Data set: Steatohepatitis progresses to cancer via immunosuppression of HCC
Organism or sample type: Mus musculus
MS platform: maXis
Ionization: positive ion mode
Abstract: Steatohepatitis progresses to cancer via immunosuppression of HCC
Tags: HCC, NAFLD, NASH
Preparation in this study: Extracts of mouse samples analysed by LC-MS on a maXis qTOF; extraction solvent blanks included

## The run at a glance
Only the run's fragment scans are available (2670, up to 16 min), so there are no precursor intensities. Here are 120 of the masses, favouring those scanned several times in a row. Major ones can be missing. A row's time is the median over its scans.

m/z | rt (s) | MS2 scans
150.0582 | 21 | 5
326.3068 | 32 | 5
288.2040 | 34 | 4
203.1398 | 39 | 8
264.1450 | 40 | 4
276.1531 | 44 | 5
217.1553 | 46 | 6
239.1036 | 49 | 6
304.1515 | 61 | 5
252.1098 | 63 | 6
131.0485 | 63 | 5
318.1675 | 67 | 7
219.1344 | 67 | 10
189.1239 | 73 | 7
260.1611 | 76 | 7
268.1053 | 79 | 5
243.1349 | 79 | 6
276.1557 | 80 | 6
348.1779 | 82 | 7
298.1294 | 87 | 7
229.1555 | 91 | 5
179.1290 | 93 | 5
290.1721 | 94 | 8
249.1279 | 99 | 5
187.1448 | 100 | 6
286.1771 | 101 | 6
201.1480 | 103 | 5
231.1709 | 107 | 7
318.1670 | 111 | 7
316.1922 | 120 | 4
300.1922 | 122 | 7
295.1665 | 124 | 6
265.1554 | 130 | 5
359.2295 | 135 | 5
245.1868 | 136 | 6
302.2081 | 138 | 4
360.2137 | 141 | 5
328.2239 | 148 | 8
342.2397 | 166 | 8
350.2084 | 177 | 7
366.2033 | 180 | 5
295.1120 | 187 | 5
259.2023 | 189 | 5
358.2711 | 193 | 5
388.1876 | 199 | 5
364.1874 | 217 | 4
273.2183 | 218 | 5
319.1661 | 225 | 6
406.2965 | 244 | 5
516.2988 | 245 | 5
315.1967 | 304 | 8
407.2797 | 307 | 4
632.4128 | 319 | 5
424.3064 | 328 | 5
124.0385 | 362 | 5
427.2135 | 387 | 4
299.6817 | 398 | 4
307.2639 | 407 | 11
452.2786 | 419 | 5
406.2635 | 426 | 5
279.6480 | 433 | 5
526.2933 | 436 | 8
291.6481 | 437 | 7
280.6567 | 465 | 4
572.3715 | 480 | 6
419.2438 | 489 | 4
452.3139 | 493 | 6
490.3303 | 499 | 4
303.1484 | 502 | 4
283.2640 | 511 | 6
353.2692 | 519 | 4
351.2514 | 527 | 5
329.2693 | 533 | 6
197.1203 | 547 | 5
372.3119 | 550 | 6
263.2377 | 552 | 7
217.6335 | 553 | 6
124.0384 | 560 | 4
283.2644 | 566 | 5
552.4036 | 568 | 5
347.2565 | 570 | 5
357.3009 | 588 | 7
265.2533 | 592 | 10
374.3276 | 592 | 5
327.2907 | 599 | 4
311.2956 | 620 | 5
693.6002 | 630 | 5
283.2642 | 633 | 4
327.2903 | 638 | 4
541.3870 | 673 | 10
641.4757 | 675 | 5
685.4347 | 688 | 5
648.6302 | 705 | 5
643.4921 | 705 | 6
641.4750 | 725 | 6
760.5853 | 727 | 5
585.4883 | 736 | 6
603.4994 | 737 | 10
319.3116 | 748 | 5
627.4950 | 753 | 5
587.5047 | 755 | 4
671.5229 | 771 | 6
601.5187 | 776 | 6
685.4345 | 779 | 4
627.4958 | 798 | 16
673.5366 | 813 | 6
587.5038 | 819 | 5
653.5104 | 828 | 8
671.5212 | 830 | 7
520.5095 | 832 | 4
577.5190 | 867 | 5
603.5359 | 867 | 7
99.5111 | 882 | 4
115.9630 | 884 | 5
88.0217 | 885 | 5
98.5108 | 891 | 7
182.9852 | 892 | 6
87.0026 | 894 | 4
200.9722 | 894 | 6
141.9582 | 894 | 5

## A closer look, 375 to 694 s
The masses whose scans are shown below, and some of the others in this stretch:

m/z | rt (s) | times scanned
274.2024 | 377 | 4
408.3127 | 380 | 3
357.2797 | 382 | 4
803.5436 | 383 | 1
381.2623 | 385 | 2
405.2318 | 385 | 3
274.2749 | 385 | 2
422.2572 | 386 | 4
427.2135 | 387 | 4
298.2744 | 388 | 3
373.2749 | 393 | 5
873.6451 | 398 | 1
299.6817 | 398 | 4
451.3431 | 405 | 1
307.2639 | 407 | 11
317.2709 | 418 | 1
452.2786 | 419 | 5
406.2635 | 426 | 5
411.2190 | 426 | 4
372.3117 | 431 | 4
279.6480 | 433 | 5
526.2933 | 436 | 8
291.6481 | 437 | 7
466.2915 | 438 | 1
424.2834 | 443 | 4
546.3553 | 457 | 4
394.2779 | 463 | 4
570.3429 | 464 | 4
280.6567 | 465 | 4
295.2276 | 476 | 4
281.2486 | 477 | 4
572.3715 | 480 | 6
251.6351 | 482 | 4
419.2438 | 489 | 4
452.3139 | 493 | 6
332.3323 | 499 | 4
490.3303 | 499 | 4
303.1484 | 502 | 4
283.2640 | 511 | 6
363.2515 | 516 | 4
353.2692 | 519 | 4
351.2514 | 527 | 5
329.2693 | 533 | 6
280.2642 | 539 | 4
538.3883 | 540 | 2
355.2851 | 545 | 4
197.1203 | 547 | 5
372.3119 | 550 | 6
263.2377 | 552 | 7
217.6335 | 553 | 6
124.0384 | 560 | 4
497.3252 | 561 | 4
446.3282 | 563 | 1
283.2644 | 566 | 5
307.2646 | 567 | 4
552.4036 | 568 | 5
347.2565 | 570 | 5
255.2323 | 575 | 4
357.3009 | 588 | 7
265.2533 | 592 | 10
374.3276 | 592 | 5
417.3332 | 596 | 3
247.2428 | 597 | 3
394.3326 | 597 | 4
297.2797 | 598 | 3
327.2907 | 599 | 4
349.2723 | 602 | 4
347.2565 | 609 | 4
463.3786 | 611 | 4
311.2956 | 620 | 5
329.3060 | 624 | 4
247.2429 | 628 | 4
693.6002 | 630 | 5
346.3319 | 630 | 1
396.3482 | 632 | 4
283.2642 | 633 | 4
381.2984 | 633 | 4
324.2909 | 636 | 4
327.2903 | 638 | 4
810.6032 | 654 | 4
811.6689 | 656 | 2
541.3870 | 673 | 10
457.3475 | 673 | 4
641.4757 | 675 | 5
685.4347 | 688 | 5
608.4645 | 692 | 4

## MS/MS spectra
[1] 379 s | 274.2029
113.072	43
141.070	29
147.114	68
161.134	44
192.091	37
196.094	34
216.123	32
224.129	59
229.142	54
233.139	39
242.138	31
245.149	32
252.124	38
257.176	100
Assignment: The ion is C14H28NO4+. This scan alone may not settle the call. Some main peaks are unassigned, so the spectrum may be mixed.

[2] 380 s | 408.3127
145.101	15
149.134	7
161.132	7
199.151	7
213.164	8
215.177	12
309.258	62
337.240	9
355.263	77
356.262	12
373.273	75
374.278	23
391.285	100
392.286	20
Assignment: [M+NH4]+ of C24H38O4; best candidate, uncertain: 12-Ketolithocholic acid, CC(CCC(=O)O)C1CCC2C3CCC4CC(O)CCC4(C)C3CC(=O)C12C. Confidence 0.55. Class: Steroids and steroid derivatives.
Structure candidates for C24H38O4 [M+NH4]+, most likely first:
- 12-Ketolithocholic acid, CC(CCC(=O)O)C1CCC2C3CCC4CC(O)CCC4(C)C3CC(=O)C12C, p=55%
- 7beta-Hydroxy-12-oxo-5beta-cholan-24-oic Acid, CC(CCC(=O)O)C1CCC2C3C(O)CC4CCCCC4(C)C3CC(=O)C12C, p=7%
- 3a,7k-chenodeoxy-cholic-acid, CC(CCC(=O)O)C1CCC2C3C(=O)CC4CC(O)CCC4(C)C3CCC12C, p=6%
- not listed, p=32%
Annotated peaks:
- 391.285 C24H39O4+ (NH3 lost)
- 373.273 C24H37O3+ (H2O + NH3 lost)
- 355.263 C24H35O2+ (2 H2O + NH3 lost)
- 309.258 C23H33+
- 213.164 C16H21+
- 161.132 C12H17+
- 145.101 C11H13+

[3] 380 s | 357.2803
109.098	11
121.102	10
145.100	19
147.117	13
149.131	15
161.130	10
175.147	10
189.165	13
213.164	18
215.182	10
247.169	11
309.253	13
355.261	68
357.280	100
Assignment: Candidate ion formulas, none certain: C24H37O2+, score 0.44. Fragments with one fitting formula: 149.131 C11H17+, 145.100 C11H13+.

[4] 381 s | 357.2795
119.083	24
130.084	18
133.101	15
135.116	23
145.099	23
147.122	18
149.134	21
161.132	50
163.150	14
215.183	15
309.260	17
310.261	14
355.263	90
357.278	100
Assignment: Fragments with one fitting formula: 161.132 C12H17+, 133.101 C10H13+.

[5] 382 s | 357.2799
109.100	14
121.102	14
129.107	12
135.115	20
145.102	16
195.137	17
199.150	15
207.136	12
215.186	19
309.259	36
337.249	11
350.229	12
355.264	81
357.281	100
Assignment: Fragments with one fitting formula: 121.102 C9H13+, 109.100 C8H13+.

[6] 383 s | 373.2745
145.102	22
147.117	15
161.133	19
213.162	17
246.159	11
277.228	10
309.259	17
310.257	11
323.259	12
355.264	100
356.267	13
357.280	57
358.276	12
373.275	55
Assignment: The ion is C24H37O3+.

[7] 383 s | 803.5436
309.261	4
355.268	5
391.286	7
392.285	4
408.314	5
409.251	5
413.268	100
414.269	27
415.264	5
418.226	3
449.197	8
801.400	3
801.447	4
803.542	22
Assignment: The ion is C48H76NaO8+. This scan alone may not settle the call. Confidence 0.98.
Annotated peaks:
- 803.542 C48H76NaO8+ (precursor)
- 415.264 C20H40NaO7+
- 413.268 C26H37O4+

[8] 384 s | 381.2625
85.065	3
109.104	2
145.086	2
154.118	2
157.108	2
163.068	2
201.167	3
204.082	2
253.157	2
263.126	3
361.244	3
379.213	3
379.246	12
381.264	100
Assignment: Tentative composition C22H37O5+. This scan alone may not settle the call.

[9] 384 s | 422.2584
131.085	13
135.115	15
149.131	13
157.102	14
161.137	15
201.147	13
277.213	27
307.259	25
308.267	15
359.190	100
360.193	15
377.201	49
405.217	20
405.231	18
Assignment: Fragments with one fitting formula: 149.131 C11H17+, 131.085 C10H11+.

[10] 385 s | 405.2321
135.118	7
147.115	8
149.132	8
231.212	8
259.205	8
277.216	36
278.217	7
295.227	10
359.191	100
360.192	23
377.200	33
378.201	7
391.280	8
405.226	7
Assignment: Fragments with one fitting formula: 149.132 C11H17+.

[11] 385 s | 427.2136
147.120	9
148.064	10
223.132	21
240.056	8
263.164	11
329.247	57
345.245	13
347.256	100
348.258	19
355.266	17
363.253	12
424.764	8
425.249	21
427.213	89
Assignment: Tentative composition C20H36NaO6S+.

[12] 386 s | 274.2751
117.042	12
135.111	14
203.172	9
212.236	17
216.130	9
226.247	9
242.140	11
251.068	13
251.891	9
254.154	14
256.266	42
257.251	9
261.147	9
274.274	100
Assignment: Tentative composition C16H36NO2+.

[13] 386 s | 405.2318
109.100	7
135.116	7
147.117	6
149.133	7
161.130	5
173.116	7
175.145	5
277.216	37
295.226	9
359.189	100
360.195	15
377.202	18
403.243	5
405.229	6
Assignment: Neutral losses: C2H6O to 359.189. Fragments with one fitting formula: 149.133 C11H17+, 147.117 C11H15+.

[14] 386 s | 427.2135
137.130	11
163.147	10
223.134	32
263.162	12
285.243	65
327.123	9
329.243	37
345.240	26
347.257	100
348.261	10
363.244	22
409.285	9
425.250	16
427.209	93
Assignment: Tentative composition C20H36NaO6S+. This scan alone may not settle the call.

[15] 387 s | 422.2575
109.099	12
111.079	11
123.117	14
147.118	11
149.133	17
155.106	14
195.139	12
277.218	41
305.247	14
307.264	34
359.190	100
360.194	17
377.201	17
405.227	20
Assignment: Tentative composition C20H40NO6S+. This ion alone may not settle the call.

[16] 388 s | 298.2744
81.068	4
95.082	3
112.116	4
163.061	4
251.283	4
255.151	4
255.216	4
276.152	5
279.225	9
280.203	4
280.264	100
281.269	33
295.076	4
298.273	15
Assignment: Ion C18H36NO2+, likely [M+H]+ of C18H35NO2; structure open. Confidence 0.81.
Annotated peaks:
- 298.273 C18H36NO2+ (precursor)
- 280.264 C18H34NO+ (H2O lost)

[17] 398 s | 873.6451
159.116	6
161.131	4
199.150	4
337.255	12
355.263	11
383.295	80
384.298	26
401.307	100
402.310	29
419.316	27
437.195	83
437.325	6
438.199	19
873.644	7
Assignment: The ion is C52H89O10+. Confidence 0.99. Class: Steroids and steroid derivatives.
Annotated peaks:
- 873.644 C52H89O10+ (precursor)
- 437.325 C26H45O5+
- 437.195 C26H29O6+
- 419.316 C26H43O4+
- 383.295 C26H39O2+
- 355.263 C24H35O2+
- 161.131 C12H17+
- 159.116 C12H15+

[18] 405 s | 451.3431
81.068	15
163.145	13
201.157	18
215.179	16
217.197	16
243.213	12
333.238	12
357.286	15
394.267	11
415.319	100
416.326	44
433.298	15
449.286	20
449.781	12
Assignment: The ion is C27H47O5+. Confidence 0.98. Class: Steroids and steroid derivatives.
Annotated peaks:
- 416.326 C27H44O3+•
- 415.319 C27H43O3+ (2 H2O lost)
- 215.179 C16H23+

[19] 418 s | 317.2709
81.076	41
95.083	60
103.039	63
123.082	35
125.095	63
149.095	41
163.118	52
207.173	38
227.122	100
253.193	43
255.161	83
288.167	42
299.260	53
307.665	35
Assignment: Fragments with one fitting formula: 103.039 C4H7O3+.

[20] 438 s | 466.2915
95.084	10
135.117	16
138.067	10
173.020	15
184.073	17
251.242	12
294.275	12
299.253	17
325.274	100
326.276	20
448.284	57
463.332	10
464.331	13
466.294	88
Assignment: Formula only (level 4): ion C22H45NO7P+; adduct uncertain.
Annotated peaks:
- 466.294 C22H45NO7P+ (precursor)
- 325.274 C20H37O3+
- 184.073 C5H15NO4P+
- 173.020 C3H10O6P+
- 135.117 C10H15+

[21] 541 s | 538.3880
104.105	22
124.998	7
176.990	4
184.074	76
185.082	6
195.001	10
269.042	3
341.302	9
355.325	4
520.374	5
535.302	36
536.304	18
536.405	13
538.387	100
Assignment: The ion is C27H57NO7P+. This scan alone may not settle the call.

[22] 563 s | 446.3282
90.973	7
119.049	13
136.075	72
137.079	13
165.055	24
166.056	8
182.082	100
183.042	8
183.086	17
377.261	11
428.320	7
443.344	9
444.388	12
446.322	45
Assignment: The ion is C27H44NO4+. Confidence 1.00. Class: Carboxylic acids and derivatives.
Annotated peaks:
- 446.322 C27H44NO4+ (precursor)
- 182.082 C9H12NO3+
- 165.055 C9H9O3+
- 136.075 C8H10NO+
- 119.049 C8H7O+

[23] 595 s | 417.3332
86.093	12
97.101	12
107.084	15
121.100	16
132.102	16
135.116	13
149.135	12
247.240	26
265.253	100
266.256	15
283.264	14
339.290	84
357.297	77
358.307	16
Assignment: Fragments with one fitting formula: 135.116 C10H15+, 132.102 C6H14NO2+, 97.101 C7H13+.

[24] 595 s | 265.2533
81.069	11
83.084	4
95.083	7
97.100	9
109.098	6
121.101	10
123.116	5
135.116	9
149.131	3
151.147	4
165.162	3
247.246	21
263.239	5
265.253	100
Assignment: Fragments with one fitting formula: 151.147 C11H19+, 135.116 C10H15+, 123.116 C9H15+, 121.101 C9H13+, 81.069 C6H9+.

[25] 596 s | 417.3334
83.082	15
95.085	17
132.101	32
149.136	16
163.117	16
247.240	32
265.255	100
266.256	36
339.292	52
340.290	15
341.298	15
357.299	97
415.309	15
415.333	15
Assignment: Fragments with one fitting formula: 95.085 C7H11+.

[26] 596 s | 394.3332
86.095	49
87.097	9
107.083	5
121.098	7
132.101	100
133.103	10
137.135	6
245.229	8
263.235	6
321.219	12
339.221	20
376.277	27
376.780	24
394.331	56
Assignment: Ion C24H44NO3+, likely [M+H]+ of C24H43NO3; structure open. Confidence 0.71. Class: Carboxylic acids and derivatives. This scan alone may not settle the call.
Annotated peaks:
- 394.331 C24H44NO3+ (precursor)
- 132.101 C6H14NO2+
- 86.095 C5H12N+

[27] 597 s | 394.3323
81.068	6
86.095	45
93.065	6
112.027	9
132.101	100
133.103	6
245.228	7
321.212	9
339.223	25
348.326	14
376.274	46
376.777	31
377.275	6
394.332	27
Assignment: The ion is C24H44NO3+. This scan alone may not settle the call. Some main peaks are unassigned, so the spectrum may be mixed.

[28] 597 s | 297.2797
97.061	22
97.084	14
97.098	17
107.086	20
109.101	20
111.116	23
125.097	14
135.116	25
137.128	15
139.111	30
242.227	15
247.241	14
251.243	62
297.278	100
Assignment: The ion is C19H37O2+.

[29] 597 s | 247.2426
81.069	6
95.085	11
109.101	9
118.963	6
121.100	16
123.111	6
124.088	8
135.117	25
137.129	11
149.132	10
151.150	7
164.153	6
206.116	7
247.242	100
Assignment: The ion is C18H31+. Possibly formed in the source.

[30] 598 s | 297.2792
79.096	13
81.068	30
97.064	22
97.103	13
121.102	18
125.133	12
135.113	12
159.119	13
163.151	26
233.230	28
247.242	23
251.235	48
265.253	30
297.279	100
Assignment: The ion is C19H37O2+.

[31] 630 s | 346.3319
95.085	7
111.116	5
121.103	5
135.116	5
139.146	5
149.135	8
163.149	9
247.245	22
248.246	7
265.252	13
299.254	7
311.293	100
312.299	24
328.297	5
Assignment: Tentative composition C20H44NO3+. This ion alone may not settle the call. Confidence 0.72.
Annotated peaks:
- 311.293 C20H39O2+ (H2O + NH3 lost)
- 265.252 C18H33O+
- 135.116 C10H15+
- 111.116 C8H15+
- 95.085 C7H11+

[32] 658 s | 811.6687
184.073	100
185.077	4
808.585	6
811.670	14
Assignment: [M+H]+ of SM 42:3;O2, C47H91N2O6P (rule-based lipid annotation).
Annotated peaks:
- 811.670 C47H92N2O6P+ (precursor)
- 184.073 C5H15NO4P+

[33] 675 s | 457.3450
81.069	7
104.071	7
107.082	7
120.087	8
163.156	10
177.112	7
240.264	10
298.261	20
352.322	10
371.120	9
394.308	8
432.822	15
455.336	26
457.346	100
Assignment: Fragments with one fitting formula: 107.082 C3H11N2O2+.

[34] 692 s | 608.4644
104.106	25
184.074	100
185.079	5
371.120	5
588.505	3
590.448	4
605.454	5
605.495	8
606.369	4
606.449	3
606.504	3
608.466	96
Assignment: Fragments are those of a lysophosphatidylcholine. Mass fits LPC 24:0, C32H66NO7P, as [M+H]+.
Annotated peaks:
- 608.466 C32H67NO7P+ (precursor)
- 104.106 C5H14NO+

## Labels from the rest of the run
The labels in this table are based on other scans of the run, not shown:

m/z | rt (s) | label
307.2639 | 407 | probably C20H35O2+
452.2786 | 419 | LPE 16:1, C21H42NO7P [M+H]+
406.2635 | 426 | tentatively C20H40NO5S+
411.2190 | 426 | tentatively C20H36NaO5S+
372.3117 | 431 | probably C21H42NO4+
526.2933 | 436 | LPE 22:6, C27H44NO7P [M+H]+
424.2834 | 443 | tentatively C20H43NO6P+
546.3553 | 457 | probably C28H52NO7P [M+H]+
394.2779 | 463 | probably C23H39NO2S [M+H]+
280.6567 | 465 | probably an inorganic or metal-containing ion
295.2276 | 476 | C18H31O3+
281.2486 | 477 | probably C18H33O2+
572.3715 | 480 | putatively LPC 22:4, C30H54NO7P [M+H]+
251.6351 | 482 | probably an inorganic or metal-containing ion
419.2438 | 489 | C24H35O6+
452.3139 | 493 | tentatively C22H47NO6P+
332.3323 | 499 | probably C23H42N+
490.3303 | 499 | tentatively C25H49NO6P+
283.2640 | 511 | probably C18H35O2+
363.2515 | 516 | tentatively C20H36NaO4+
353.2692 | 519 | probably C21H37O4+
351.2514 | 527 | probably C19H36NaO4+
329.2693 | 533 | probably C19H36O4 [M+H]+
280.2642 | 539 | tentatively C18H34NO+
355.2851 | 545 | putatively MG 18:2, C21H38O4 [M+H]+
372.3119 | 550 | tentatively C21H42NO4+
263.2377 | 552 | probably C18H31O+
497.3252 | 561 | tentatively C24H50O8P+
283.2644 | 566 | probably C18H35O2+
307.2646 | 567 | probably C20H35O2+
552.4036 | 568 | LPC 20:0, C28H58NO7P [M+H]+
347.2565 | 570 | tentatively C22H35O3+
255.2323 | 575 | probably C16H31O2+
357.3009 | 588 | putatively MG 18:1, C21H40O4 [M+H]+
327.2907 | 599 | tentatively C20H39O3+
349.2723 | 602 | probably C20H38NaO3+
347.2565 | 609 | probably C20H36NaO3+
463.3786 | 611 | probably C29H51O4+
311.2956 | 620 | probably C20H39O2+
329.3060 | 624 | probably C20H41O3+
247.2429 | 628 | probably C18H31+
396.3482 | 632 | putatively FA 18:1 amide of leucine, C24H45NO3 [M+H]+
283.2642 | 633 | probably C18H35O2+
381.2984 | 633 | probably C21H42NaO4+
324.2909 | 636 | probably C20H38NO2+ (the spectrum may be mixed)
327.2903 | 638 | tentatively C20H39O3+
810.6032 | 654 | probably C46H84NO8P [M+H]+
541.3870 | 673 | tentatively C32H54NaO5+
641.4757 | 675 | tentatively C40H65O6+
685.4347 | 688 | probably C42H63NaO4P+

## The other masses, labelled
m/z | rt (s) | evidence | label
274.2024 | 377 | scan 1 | probably C14H28NO4+ (the spectrum may be mixed)
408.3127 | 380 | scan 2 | tentatively 12-Ketolithocholic acid, C24H38O4 [M+NH4]+
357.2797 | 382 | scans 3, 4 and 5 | no label
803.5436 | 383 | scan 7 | probably C48H76NaO8+
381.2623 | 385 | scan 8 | tentatively C22H37O5+
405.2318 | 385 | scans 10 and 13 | no label
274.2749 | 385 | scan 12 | tentatively C16H36NO2+
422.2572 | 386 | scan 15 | tentatively C20H40NO6S+
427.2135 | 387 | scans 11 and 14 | tentatively C20H36NaO6S+
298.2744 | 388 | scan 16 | probably C18H35NO2 [M+H]+
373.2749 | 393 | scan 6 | probably C24H37O3+
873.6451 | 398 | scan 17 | C52H89O10+
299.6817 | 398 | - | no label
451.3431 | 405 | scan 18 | C27H47O5+
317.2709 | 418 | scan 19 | no label
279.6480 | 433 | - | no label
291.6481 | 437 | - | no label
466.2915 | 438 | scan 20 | C22H45NO7P+
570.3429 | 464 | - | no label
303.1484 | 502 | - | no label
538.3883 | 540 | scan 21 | probably C27H57NO7P+
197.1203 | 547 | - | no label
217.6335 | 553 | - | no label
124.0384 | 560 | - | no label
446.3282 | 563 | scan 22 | C27H44NO4+
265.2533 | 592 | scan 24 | no label
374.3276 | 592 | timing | probably [M+NH4]+ of the molecule that gives 357.3009 (putatively MG 18:1)
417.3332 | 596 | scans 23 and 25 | no label
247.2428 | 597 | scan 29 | probably C18H31+
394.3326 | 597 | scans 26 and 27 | probably C24H43NO3 [M+H]+
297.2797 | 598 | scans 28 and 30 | probably C19H37O2+
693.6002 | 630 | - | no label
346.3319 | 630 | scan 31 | tentatively C20H44NO3+
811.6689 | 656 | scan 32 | SM 42:3;O2, C47H91N2O6P [M+H]+
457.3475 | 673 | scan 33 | no label
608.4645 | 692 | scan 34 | LPC 24:0, C32H66NO7P [M+H]+

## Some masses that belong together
- At 588 s, 2 masses probably come from one molecule, putatively MG 18:1 (C21H40O4): 357.3009 [M+H]+ and 374.3276 [M+NH4]+.